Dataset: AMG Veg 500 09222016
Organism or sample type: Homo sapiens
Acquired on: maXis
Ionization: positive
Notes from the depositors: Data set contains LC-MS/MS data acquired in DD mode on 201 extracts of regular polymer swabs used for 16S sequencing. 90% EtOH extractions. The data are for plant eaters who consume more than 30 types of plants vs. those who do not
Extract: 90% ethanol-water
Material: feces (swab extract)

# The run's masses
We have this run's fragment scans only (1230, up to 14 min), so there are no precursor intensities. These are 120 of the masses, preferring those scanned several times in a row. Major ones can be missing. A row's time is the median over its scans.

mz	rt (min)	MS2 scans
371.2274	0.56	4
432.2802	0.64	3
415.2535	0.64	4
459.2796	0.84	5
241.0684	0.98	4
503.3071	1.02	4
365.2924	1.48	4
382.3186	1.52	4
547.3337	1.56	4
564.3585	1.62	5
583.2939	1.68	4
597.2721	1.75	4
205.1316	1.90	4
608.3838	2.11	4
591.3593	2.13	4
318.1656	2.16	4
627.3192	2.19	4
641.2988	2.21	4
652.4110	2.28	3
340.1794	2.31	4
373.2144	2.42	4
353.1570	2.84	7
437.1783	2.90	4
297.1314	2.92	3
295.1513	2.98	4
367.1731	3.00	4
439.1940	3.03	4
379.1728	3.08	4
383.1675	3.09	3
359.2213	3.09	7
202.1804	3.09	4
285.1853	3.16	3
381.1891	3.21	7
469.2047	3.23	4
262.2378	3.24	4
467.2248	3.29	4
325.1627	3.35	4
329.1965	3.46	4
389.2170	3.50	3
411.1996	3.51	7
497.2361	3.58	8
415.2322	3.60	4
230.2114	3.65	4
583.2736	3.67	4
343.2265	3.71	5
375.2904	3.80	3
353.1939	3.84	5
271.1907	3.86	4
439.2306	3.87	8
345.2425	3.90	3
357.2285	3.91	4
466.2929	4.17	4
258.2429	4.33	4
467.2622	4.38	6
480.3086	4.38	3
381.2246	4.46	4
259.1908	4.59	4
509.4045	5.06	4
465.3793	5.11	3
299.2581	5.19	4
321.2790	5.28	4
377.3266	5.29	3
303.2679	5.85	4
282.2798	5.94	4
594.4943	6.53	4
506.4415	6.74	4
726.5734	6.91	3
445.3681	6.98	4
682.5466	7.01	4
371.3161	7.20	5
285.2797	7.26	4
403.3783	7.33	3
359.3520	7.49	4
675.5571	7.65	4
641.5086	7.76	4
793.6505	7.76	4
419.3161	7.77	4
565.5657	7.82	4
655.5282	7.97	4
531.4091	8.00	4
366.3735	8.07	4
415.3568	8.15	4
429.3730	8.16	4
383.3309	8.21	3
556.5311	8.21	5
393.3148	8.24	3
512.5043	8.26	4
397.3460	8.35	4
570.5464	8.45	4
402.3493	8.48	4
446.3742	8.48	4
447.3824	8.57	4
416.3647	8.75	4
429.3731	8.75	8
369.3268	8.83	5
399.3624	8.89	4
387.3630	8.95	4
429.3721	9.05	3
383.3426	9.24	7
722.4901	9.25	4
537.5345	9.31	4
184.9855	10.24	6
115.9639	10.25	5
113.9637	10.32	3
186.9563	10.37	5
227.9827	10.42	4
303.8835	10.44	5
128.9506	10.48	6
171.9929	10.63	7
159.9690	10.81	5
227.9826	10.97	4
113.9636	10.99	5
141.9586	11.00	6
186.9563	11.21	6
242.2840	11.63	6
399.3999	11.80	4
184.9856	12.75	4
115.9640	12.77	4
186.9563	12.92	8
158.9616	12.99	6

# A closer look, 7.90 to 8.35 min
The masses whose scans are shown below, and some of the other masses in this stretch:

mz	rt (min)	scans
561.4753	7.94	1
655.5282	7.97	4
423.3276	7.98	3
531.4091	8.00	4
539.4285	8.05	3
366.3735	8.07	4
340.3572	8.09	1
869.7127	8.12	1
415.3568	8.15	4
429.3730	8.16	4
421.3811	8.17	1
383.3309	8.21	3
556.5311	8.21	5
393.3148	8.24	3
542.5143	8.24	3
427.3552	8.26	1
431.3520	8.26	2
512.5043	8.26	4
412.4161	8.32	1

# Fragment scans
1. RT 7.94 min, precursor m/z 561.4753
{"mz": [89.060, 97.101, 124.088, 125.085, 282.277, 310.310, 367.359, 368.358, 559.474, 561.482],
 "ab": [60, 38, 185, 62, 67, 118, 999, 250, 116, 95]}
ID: Best ion formula, uncertain: C32H65O7+. Confidence 0.54.
Chance of each structure for C32H64O7 [M+H]+:
0.21 CCCCCCCCCCCCCCCCCCCCCC(=O)OCCOCCOCCOCCOCCO (in silico)
0.79 other
Annotated peaks:
367.359: C24H47O2+

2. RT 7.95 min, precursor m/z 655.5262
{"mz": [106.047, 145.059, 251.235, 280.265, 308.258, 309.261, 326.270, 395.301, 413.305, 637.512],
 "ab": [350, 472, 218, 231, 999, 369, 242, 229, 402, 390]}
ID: Likely NAGlySer 15:0/17:0, CCCCCCCCCCCCCCC(=O)OC(CCCCCCCC)CCCCCCCC(=O)NCC(=O)NC(CO)C(=O)O or a close isomer (C37H70N2O7, [M+H]+). Confidence 0.75. Likely class: Carboxylic acids and derivatives.
Chance of each structure for C37H70N2O7 [M+H]+:
0.20 NAGlySer 15:0/17:0, CCCCCCCCCCCCCCC(=O)OC(CCCCCCCC)CCCCCCCC(=O)NCC(=O)NC(CO)C(=O)O
0.14 CC(C)CCCCCCCCCCCC(=O)OC(CCCCCCCCCCCC(C)C)CC(=O)NCC(=O)NC(CO)C(=O)O
0.05 CCCCCCCCCCCCCCCCCCCCC(=O)OC(CCCC)CCCCCC(=O)NCC(=O)NC(CO)C(=O)O
0.04 CCCCCCCCCCCCCCCCCCC(=O)OC(CCCCCC)CCCCCC(=O)NCC(=O)NC(CO)C(=O)O
0.04 CCCCCCCCCCCCCCCC(=O)OC(CCCCCCCCCCCCCC)C(=O)NCC(=O)NC(CO)C(=O)O
0.53 other
Annotated peaks:
280.265: C18H34NO+
308.258: C19H34NO2+
326.270: C19H36NO3+
395.301: C20H43O7+
637.512: C37H69N2O6+

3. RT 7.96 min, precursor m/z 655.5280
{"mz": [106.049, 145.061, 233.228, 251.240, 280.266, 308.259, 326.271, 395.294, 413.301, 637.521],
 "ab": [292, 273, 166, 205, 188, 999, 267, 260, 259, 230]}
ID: Ion C37H71N2O7+, likely [M+H]+ of C37H70N2O7; structure open. Confidence 0.96. Likely class: Carboxylic acids and derivatives.
Chance of each structure for C37H70N2O7 [M+H]+:
0.45 CC(C)CCCCCCCCCCCC(=O)OC(CCCCCCCCCCCC(C)C)CC(=O)NCC(=O)NC(CO)C(=O)O
0.07 NAGlySer 15:0/17:0, CCCCCCCCCCCCCCC(=O)OC(CCCCCCCC)CCCCCCCC(=O)NCC(=O)NC(CO)C(=O)O
0.48 other
Annotated peaks:
106.049: C3H8NO3+
145.061: C5H9N2O3+
308.259: C19H34NO2+
326.271: C22H34N2+•
413.301: C22H41N2O5+

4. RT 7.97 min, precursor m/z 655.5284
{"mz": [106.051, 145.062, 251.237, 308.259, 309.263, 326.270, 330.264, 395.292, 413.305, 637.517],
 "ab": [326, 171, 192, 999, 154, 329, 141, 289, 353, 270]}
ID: Ion C37H71N2O7+, likely [M+H]+ of C37H70N2O7; structure open. Confidence 0.98. Likely class: Carboxylic acids and derivatives.
Chance of each structure for C37H70N2O7 [M+H]+:
0.45 CC(C)CCCCCCCCCCCC(=O)OC(CCCCCCCCCCCC(C)C)CC(=O)NCC(=O)NC(CO)C(=O)O
0.07 NAGlySer 15:0/17:0, CCCCCCCCCCCCCCC(=O)OC(CCCCCCCC)CCCCCCCC(=O)NCC(=O)NC(CO)C(=O)O
0.48 other
Annotated peaks:
106.051: C3H8NO3+
251.237: C17H31O+
308.259: C19H34NO2+
326.270: C19H36NO3+
330.264: C18H36NO4+
395.292: C22H39N2O4+
637.517: C37H69N2O6+

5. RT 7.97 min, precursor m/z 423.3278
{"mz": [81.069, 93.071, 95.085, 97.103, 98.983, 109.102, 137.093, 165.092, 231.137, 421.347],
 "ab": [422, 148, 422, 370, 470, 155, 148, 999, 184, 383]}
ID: Best ion formula, uncertain: C29H43O2+.

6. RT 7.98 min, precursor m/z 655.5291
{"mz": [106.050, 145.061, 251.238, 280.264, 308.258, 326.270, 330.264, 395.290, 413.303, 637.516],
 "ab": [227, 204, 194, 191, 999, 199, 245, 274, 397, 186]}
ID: Ion C37H71N2O7+, likely [M+H]+ of C37H70N2O7; structure open. Confidence 0.98. Likely class: Carboxylic acids and derivatives.
Annotated peaks:
106.050: C3H8NO3+
145.061: C5H9N2O3+
251.238: C17H31O+
280.264: C18H34NO+
308.258: C19H34NO2+
326.270: C19H36NO3+
330.264: C18H36NO4+
395.290: C22H39N2O4+
413.303: C22H41N2O5+
637.516: C37H69N2O6+

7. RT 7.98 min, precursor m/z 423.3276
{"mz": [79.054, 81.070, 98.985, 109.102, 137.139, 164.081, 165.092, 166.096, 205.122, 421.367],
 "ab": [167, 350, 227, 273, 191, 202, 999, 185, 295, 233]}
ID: Composition C29H43O2+; not identified further. This scan alone may not settle the call. Confidence 0.96.
Chance of each structure:
0.42 Vatiquinone, CC(C)=CCCC(C)=CCCC(C)=CCCC(C)(O)CCC1=C(C)C(=O)C(C)=C(C)C1=O as [M+H-H2O]+
0.12 CC(C)=CCCC(C)=CC=CC(C)=CCCC1(C)CCc2c(C)c(O)c(C)c(C)c2O1 as [M+H]+
0.46 other
Annotated peaks:
79.054: C6H7+
81.070: C6H9+
109.102: C8H13+
165.092: C10H13O2+
205.122: C13H17O2+

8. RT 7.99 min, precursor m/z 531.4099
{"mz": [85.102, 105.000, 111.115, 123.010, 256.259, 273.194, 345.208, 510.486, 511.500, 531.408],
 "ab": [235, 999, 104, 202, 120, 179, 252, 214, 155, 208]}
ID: Likely CCCCCCCCCCCCOC(=O)CCSCCC(=O)OCCCCCCC(O)CCCCC or a close isomer (C30H58O5S, [M+H]+). Confidence 0.83. Likely class: Carboxylic acids and derivatives.
Annotated peaks:
85.102: C6H13+
105.000: C3H5O2S+
345.208: C18H33O4S+
531.408: C30H59O5S+ (precursor)

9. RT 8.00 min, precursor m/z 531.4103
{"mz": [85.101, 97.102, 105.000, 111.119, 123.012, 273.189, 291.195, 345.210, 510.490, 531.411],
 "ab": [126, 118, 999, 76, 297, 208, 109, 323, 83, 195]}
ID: Level 3: C30H58O5S | [M+H]+ | CCCCCCCCCCCCOC(=O)CCSCCC(=O)OCCCCCCC(O)CCCCC or isomer Chain, branch and double-bond positions are not determined. Belongs to Organic acids and derivatives > Carboxylic acids and derivatives.
Annotated peaks:
85.101: C6H13+
97.102: C7H13+
105.000: C3H5O2S+
123.012: C3H7O3S+
273.189: C15H29O2S+
291.195: C18H27O3+
345.210: C18H33O4S+
531.411: C30H59O5S+ (precursor)

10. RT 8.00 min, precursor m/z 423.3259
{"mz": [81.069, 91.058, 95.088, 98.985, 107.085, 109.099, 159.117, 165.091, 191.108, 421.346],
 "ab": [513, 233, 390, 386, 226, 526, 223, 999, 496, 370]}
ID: Composition C29H43O2+; not identified further. Some main peaks are unassigned, so the spectrum may be mixed.

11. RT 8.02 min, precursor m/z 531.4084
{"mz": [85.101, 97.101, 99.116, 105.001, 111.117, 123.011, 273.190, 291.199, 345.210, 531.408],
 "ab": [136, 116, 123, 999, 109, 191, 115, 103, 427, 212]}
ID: [M+H]+ of C30H58O5S; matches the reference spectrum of CCCCCCCCCCCCOC(=O)CCSCCC(=O)OCCCCCCC(O)CCCCC. Chain isomers are possible. Compound class: Carboxylic acids and derivatives.
Annotated peaks:
85.101: C6H13+
97.101: C7H13+
99.116: C7H15+
105.001: C3H5O2S+
111.117: C8H15+
123.011: C3H7O3S+
291.199: C15H31O3S+
345.210: C18H33O4S+
531.408: C30H59O5S+ (precursor)

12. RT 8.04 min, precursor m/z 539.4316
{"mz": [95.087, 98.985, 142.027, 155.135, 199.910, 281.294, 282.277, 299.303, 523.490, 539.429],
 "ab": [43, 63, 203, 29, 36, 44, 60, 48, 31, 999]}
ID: Best ion formula, uncertain: C32H59O6+. The call may need more than this one scan.

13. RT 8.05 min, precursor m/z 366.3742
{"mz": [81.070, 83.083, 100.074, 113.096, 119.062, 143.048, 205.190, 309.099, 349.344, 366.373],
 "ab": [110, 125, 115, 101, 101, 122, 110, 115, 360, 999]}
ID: Composition C24H48NO+; not identified further. This scan alone may not settle the call.

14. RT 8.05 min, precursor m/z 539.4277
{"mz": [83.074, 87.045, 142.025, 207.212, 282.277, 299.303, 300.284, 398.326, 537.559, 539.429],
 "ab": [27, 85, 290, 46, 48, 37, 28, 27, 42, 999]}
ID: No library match. No confident formula. By mass alone: 87.045 C4H7O2+.

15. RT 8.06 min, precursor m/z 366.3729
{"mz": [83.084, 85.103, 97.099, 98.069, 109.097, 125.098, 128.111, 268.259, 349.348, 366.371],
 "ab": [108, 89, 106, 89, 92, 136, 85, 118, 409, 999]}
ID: Probably FA 24:1 amide, C24H47NO, as [M+H]+.

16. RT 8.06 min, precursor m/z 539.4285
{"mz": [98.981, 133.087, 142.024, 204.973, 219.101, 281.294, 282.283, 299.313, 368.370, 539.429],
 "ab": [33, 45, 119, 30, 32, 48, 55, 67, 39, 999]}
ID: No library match. No confident formula. By mass alone: 133.087 C6H13O3+. Often a marker: 133.087 (polyethylene glycol unit); isomers are possible.

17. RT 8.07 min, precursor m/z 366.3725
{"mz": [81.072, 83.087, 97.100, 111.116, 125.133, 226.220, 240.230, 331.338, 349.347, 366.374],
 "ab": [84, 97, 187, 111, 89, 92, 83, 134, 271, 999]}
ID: Probably FA 24:1 amide, C24H47NO, as [M+H]+.

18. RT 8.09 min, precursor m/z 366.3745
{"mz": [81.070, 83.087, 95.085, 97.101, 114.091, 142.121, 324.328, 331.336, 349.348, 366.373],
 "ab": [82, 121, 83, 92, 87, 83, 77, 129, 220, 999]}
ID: Probably FA 24:1 amide, C24H47NO, as [M+H]+. Confidence 0.73.
Annotated peaks:
81.070: C6H9+
95.085: C7H11+
97.101: C7H13+
114.091: C6H12NO+
324.328: C21H42NO+
331.336: C24H43+
349.348: C24H45O+
366.373: C24H48NO+ (precursor)

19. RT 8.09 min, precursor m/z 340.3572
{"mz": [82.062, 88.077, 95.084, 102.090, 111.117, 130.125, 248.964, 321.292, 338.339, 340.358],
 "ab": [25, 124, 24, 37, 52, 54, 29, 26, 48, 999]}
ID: Ion C22H46NO+, likely [M+H]+ of C22H45NO; structure open.

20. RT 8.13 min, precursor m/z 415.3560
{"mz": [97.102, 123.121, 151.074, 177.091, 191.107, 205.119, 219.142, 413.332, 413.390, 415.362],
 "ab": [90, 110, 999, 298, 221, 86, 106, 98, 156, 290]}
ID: Best ion formula, uncertain: C28H47O2+. Confidence 0.59. Likely class: Prenol lipids.
Chance of each structure for C28H46O2 [M+H]+:
0.14 CC(=CCCC1(C)CCc2cc(O)c(C)c(C)c2O1)CCCC(C)CCCC(C)C
0.09 dehydro-gamma-tocopherol, Cc1c(O)cc2c(c1C)OC(C)(CCCC(C)CCCC(C)CCCC(C)C)C=C2
0.08 CC(=CCCC1(C)CCc2c(C)c(O)cc(C)c2O1)CCCC(C)CCCC(C)C
0.07 CC(C)=CCCC(C)CCCC(C)CCCC1(C)CCc2cc(O)c(C)c(C)c2O1
0.06 CC(C)=CCCC(C)CCCC(C)CCCC1(C)CCc2c(C)c(O)cc(C)c2O1
0.56 other
Annotated peaks:
97.102: C7H13+
151.074: C9H11O2+
177.091: C11H13O2+
191.107: C12H15O2+

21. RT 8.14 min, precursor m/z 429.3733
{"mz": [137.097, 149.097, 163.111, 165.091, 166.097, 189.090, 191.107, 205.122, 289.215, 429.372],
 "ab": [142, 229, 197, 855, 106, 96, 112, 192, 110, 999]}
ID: Composition C29H49O2+; not identified further. Confidence 0.98.
Annotated peaks:
137.097: C9H13O+
149.097: C10H13O+
165.091: C10H13O2+
189.090: C12H13O2+
191.107: C12H15O2+
205.122: C13H17O2+
289.215: C19H29O2+
429.372: C29H49O2+ (precursor)

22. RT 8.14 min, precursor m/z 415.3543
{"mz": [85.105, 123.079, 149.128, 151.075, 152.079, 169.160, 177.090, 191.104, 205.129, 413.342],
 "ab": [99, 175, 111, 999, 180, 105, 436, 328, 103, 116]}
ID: Best ion formula, uncertain: C28H47O2+. This scan alone may not settle the call.

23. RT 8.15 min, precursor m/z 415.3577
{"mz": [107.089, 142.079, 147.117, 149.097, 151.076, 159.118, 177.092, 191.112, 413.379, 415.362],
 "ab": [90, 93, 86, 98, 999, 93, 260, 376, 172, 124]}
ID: Best ion formula, uncertain: C28H47O2+. Confidence 0.81. Likely class: Prenol lipids.
Chance of each structure for C28H46O2 [M+H]+:
0.14 CC(=CCCC1(C)CCc2cc(O)c(C)c(C)c2O1)CCCC(C)CCCC(C)C
0.10 dehydro-gamma-tocopherol, Cc1c(O)cc2c(c1C)OC(C)(CCCC(C)CCCC(C)CCCC(C)C)C=C2
0.08 CC(C)=CCCC(C)CCCC(C)CCCC1(C)CCc2cc(O)c(C)c(C)c2O1
0.05 CC(=CCCC1(C)CCc2c(C)c(O)cc(C)c2O1)CCCC(C)CCCC(C)C
0.05 CC(=CCCC(C)CCCC1(C)CCc2cc(O)c(C)c(C)c2O1)CCCC(C)C
0.58 other
Annotated peaks:
147.117: C11H15+
151.076: C9H11O2+
415.362: C28H47O2+ (precursor)

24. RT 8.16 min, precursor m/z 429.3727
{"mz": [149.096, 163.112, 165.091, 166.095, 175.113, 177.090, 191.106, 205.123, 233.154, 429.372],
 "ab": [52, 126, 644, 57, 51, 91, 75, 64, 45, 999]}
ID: Composition C29H49O2+; not identified further. Confidence 0.98. Likely class: Prenol lipids.
Chance of each structure for C29H48O2 [M+H]+:
0.26 Cc1c(C)c2c(c(C)c1O)CCC(C)(C=CCC(C)CCCC(C)CCCC(C)C)O2
0.74 other
Annotated peaks:
149.096: C10H13O+
163.112: C11H15O+
165.091: C10H13O2+
191.106: C12H15O2+
205.123: C13H17O2+
233.154: C15H21O2+

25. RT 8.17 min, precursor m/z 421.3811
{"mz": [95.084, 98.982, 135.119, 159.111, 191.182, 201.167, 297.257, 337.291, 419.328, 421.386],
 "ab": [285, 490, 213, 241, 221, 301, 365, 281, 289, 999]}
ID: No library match. No confident formula.

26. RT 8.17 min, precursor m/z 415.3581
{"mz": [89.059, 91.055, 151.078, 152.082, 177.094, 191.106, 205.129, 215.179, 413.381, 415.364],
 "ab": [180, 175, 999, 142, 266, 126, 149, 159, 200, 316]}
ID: Best ion formula, uncertain: C28H47O2+. This scan alone may not settle the call. Some main peaks are unassigned, so the spectrum may be mixed.

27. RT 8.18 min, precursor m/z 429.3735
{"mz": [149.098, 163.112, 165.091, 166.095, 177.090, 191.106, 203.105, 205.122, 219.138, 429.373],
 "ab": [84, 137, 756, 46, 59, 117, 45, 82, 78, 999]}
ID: Composition C29H49O2+; not identified further. Confidence 0.99. Likely class: Prenol lipids.
Chance of each structure:
0.12 Cc1c(C)c2c(c(C)c1O)C=CC(C)(CCCC(C)CCCC(C)CCCC(C)C)O2 as [M+H]+
0.09 Tocopherylquinone, CC1=C(C)C(=O)C(CCC(C)(O)CCCC(C)CCCC(C)CCCC(C)C)=C(C)C1=O as [M+H-H2O]+
0.04 Cc1c(C)c2c(c(C)c1O)CCC(C)(CCCC(C)CCCC(C)CCCC(C)(C)O)O2 as [M+H-H2O]+
0.03 13-hydroxy-alpha-tocopherol, Cc1c(C)c2c(c(C)c1O)CCC(C)(CCCC(C)CCCC(C)CCCC(C)CO)O2 as [M+H-H2O]+
0.72 other
Annotated peaks:
163.112: C11H15O+
165.091: C10H13O2+
191.106: C12H15O2+
205.122: C13H17O2+
219.138: C14H19O2+
429.373: C29H49O2+ (precursor)

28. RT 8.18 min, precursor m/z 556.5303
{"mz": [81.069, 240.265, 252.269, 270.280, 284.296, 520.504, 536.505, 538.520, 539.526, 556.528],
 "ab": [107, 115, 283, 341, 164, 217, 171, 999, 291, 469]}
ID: Ion C34H70NO4+, likely [M+H]+ of C34H69NO4; structure open. Confidence 0.81.
Annotated peaks:
81.069: C6H9+
252.269: C17H34N+
270.280: C17H36NO+
284.296: C18H38NO+
538.520: C34H68NO3+
556.528: C34H70NO4+ (precursor)

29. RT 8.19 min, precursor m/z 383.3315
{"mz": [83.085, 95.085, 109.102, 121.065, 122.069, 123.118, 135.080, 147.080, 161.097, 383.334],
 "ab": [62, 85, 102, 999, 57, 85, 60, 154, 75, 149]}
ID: Composition C27H43O+; not identified further. Confidence 0.93.
Annotated peaks:
83.085: C6H11+
95.085: C7H11+
109.102: C8H13+
121.065: C8H9O+
123.118: C9H15+
135.080: C9H11O+
147.080: C10H11O+
161.097: C11H13O+
383.334: C27H43O+ (precursor)

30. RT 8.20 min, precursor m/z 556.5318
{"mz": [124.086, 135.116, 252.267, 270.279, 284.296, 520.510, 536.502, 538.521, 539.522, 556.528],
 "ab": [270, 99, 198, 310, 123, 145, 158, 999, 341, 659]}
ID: Ion C34H70NO4+, likely [M+H]+ of C34H69NO4; structure open. Confidence 0.87. Likely class: Sphingolipids.
Annotated peaks:
270.279: C17H36NO+
284.296: C18H38NO+
520.510: C34H66NO2+
538.521: C34H68NO3+
556.528: C34H70NO4+ (precursor)

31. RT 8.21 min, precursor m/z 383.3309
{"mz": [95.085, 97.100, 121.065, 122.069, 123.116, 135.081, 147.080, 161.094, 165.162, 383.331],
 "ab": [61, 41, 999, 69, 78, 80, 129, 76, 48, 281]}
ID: Composition C27H43O+; not identified further. Confidence 0.93.
Annotated peaks:
95.085: C7H11+
97.100: C7H13+
121.065: C8H9O+
123.116: C9H15+
135.081: C9H11O+
147.080: C10H11O+
383.331: C27H43O+ (precursor)

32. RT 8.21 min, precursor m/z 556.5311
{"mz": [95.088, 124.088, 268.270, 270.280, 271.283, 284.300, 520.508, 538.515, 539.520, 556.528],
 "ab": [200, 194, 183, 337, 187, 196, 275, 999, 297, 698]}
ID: Best ion formula, uncertain: C34H70NO4+.

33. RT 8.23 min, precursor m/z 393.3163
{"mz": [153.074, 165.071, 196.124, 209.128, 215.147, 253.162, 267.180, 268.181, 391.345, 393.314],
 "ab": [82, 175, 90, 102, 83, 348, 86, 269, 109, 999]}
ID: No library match. No confident formula. By mass alone: 165.071 C13H9+.

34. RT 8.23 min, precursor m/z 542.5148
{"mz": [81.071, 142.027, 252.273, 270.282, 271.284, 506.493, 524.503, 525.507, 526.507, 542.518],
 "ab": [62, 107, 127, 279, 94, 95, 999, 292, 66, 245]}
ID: Ion C33H68NO4+, likely [M+H]+ of C33H67NO4; structure open. Confidence 0.87. Likely class: Sphingolipids. This scan alone may not settle the call.
Annotated peaks:
506.493: C33H64NO2+
524.503: C33H66NO3+
542.518: C33H68NO4+ (precursor)

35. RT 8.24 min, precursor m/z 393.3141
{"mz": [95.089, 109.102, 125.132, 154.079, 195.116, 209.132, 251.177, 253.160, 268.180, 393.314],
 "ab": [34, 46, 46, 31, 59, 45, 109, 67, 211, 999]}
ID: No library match. No confident formula. By mass alone: 125.132 C9H17+, 109.102 C8H13+.

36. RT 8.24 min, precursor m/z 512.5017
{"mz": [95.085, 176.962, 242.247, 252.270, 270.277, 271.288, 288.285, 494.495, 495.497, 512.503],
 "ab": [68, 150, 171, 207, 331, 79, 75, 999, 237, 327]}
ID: Ion C32H66NO3+, likely [M+H]+ of C32H65NO3; structure open. This scan alone may not settle the call. Confidence 0.72.
Annotated peaks:
95.085: C7H11+
242.247: C15H32NO+
252.270: C17H34N+
494.495: C32H64NO2+
512.503: C32H66NO3+ (precursor)

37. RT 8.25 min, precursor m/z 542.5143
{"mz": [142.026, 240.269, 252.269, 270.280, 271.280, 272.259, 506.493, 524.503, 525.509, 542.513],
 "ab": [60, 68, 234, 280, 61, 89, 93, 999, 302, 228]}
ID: Ion C33H68NO4+, likely [M+H]+ of C33H67NO4; structure open. Confidence 1.00. Likely class: Sphingolipids.
Annotated peaks:
240.269: C16H34N+
252.269: C17H34N+
270.280: C17H36NO+
272.259: C16H34NO2+
506.493: C33H64NO2+
524.503: C33H66NO3+
542.513: C33H68NO4+ (precursor)

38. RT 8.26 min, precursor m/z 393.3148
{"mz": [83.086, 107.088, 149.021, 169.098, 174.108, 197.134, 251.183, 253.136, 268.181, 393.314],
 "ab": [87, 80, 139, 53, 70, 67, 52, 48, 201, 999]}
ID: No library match. No confident formula. By mass alone: 83.086 C6H11+.

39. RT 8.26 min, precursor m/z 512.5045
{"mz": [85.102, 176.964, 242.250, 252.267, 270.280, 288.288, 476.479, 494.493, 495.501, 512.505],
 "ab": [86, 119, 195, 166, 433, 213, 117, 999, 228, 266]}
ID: Ion C32H66NO3+, likely [M+H]+ of C32H65NO3; structure open. Confidence 0.97. Likely class: Sphingolipids.
Annotated peaks:
85.102: C6H13+
252.267: C17H34N+
270.280: C17H36NO+
494.493: C32H64NO2+
512.505: C32H66NO3+ (precursor)

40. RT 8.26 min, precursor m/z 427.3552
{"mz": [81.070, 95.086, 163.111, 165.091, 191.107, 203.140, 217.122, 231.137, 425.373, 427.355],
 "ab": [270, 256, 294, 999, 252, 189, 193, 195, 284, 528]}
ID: Best ion formula, uncertain: C29H47O2+. This scan alone may not settle the call. Confidence 0.79.
Chance of each structure for C29H46O2 [M+H]+:
0.32 CC(C)=CCCC(C)=CCCC(C)CCCC1(C)CCc2c(C)c(O)c(C)c(C)c2O1
0.05 C=CC(C(C)CCC=C(C)CCCC(C)C)C1(C)CCc2c(C)c(O)c(C)c(C)c2O1
0.04 CC(C)=CCCC(C)=CCCC(C)=CCCC(C)CCc1c(C)c(O)c(C)c(C)c1O
0.59 other
Annotated peaks:
81.070: C6H9+
95.086: C7H11+
163.111: C11H15O+
165.091: C10H13O2+
191.107: C12H15O2+
217.122: C14H17O2+
231.137: C15H19O2+
427.355: C29H47O2+ (precursor)

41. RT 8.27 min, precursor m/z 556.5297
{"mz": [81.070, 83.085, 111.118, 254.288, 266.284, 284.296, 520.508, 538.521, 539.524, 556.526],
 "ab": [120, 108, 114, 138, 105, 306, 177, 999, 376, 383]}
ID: Probably Cer 34:0;O3, C34H69NO4, as [M+H]+. Confidence 0.81.
Annotated peaks:
81.070: C6H9+
83.085: C6H11+
111.118: C8H15+
266.284: C18H36N+
284.296: C18H38NO+
520.508: C34H66NO2+
538.521: C34H68NO3+
556.526: C34H70NO4+ (precursor)

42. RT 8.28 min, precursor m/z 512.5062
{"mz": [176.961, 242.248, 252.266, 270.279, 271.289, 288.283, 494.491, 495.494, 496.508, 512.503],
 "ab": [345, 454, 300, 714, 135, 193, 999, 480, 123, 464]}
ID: Best ion formula, uncertain: C32H66NO3+. This scan alone may not settle the call. Confidence 0.65.
Annotated peaks:
242.248: C15H32NO+
270.279: C17H36NO+
494.491: C32H64NO2+
512.503: C32H66NO3+ (precursor)

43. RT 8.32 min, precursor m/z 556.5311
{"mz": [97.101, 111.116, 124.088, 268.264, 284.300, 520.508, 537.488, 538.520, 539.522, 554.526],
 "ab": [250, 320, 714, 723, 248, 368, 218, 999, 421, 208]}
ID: Best ion formula, uncertain: C34H70NO4+. Confidence 0.89.
Annotated peaks:
97.101: C7H13+
111.116: C8H15+
268.264: C17H34NO+
520.508: C34H66NO2+
538.520: C34H68NO3+

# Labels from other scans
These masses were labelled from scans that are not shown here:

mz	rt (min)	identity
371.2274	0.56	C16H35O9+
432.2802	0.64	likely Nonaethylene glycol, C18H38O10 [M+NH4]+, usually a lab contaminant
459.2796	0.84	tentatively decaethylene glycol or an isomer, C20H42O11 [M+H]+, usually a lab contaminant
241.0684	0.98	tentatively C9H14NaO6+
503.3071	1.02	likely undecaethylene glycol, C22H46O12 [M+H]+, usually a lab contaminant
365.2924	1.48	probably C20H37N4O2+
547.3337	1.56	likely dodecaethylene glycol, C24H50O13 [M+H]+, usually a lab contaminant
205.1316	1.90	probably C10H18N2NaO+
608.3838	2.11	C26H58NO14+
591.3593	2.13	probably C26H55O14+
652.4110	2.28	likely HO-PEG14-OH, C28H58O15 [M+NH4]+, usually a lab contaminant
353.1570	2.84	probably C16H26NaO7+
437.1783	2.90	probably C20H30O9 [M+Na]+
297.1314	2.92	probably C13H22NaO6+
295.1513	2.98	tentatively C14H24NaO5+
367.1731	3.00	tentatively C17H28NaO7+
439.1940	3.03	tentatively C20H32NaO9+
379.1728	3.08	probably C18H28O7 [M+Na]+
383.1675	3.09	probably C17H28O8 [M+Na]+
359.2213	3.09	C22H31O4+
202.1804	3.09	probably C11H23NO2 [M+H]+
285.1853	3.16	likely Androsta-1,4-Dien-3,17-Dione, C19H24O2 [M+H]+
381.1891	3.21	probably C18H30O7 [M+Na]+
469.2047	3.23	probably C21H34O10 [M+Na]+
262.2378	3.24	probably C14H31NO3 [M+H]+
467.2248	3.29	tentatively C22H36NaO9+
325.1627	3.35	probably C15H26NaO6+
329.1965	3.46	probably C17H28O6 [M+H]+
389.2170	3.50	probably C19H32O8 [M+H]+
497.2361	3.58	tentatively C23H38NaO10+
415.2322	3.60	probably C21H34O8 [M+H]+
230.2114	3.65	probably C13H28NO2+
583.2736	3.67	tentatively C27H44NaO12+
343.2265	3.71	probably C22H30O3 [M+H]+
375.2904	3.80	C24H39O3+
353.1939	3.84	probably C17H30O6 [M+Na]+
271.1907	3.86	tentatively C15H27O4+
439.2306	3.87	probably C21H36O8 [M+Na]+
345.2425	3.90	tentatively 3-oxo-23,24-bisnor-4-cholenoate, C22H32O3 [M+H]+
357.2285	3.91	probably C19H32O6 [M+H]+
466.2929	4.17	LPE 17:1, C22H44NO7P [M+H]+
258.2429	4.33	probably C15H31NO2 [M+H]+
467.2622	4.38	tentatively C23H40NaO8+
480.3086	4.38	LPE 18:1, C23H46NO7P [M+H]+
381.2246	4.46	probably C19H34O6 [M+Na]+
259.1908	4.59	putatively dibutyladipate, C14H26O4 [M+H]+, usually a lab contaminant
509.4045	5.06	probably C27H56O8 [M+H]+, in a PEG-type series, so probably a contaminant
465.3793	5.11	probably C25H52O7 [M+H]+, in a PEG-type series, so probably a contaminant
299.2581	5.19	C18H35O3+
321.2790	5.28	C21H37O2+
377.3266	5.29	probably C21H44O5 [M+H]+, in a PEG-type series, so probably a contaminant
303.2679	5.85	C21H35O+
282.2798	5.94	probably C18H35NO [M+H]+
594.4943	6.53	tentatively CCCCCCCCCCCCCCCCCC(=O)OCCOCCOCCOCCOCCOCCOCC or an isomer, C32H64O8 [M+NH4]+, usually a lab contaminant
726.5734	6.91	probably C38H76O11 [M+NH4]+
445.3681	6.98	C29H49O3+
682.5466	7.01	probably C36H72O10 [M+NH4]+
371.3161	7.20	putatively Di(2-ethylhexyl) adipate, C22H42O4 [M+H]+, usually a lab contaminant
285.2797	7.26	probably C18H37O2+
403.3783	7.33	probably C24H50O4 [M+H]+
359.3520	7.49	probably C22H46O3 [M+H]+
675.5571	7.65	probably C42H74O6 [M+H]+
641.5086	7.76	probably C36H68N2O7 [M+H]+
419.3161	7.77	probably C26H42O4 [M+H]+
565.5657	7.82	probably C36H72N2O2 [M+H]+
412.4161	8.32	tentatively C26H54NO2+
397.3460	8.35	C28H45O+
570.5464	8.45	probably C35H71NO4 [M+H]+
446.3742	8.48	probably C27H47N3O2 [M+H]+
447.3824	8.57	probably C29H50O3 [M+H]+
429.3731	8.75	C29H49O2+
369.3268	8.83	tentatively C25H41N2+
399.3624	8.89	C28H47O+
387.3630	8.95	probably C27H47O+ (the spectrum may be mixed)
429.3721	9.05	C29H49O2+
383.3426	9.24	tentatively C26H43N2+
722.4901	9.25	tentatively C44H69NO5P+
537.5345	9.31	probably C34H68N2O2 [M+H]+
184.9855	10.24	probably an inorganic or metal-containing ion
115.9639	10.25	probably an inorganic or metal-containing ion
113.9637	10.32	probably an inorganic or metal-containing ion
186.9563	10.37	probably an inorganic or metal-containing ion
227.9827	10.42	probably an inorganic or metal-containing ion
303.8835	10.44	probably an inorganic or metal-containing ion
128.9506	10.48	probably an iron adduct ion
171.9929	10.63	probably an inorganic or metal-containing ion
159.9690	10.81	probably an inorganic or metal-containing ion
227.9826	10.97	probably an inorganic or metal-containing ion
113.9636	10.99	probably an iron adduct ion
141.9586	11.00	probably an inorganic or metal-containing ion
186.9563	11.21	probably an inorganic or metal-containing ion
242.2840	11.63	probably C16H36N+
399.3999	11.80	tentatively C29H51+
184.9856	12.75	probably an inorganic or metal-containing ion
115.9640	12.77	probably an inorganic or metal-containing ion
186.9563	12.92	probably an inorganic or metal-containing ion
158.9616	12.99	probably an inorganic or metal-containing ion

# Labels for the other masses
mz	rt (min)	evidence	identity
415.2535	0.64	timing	probably [M+H]+ of the molecule that gives 432.2802 (likely Nonaethylene glycol), usually a lab contaminant
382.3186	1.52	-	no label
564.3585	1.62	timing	probably [M+NH4]+ of the molecule that gives 547.3337 (likely dodecaethylene glycol), usually a lab contaminant
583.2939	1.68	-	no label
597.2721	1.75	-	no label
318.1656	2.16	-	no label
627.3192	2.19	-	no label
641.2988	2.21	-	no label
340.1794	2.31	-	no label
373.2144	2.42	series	probably an ethoxylated polymer, one of a series 44.026 Da apart in neutral mass
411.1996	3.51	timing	probably [M+Na]+ of the molecule that gives 389.2170 (C19H32O8)
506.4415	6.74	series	probably an ethoxylated polymer, one of a series 44.026 Da apart in neutral mass
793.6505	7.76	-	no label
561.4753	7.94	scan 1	tentatively C32H65O7+
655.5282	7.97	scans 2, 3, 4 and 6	likely NAGlySer 15:0/17:0 or an isomer, C37H70N2O7 [M+H]+
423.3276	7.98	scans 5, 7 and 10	tentatively C29H43O2+
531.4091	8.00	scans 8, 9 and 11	likely CCCCCCCCCCCCOC(=O)CCSCCC(=O)OCCCCCCC(O)CCCCC or an isomer, C30H58O5S [M+H]+, usually a lab contaminant
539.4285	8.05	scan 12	tentatively C32H59O6+
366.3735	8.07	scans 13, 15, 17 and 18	likely FA 24:1 amide, C24H47NO [M+H]+, usually a lab contaminant
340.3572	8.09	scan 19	probably C22H45NO [M+H]+
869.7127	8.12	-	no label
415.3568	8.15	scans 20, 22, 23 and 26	tentatively C28H47O2+
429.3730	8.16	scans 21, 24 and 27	C29H49O2+
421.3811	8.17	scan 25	no label
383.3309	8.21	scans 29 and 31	C27H43O+
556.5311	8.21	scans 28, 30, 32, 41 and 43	likely Cer 34:0;O3, C34H69NO4 [M+H]+
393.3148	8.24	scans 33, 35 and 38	no label
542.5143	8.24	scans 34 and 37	probably C33H67NO4 [M+H]+
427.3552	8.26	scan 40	tentatively C29H47O2+
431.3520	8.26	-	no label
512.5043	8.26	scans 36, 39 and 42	probably C32H65NO3 [M+H]+
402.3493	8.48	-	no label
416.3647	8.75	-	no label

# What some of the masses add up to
- At 0.64 min, 2 masses probably come from one molecule, likely Nonaethylene glycol (C18H38O10), usually a lab contaminant: 432.2802 [M+NH4]+ and 415.2535 [M+H]+.
- At 1.56 min, 2 masses probably come from one molecule, likely dodecaethylene glycol (C24H50O13), usually a lab contaminant: 547.3337 [M+H]+ and 564.3585 [M+NH4]+.
- At 3.50 min, 2 masses probably come from one molecule, C19H32O8: 389.2170 [M+H]+ and 411.1996 [M+Na]+.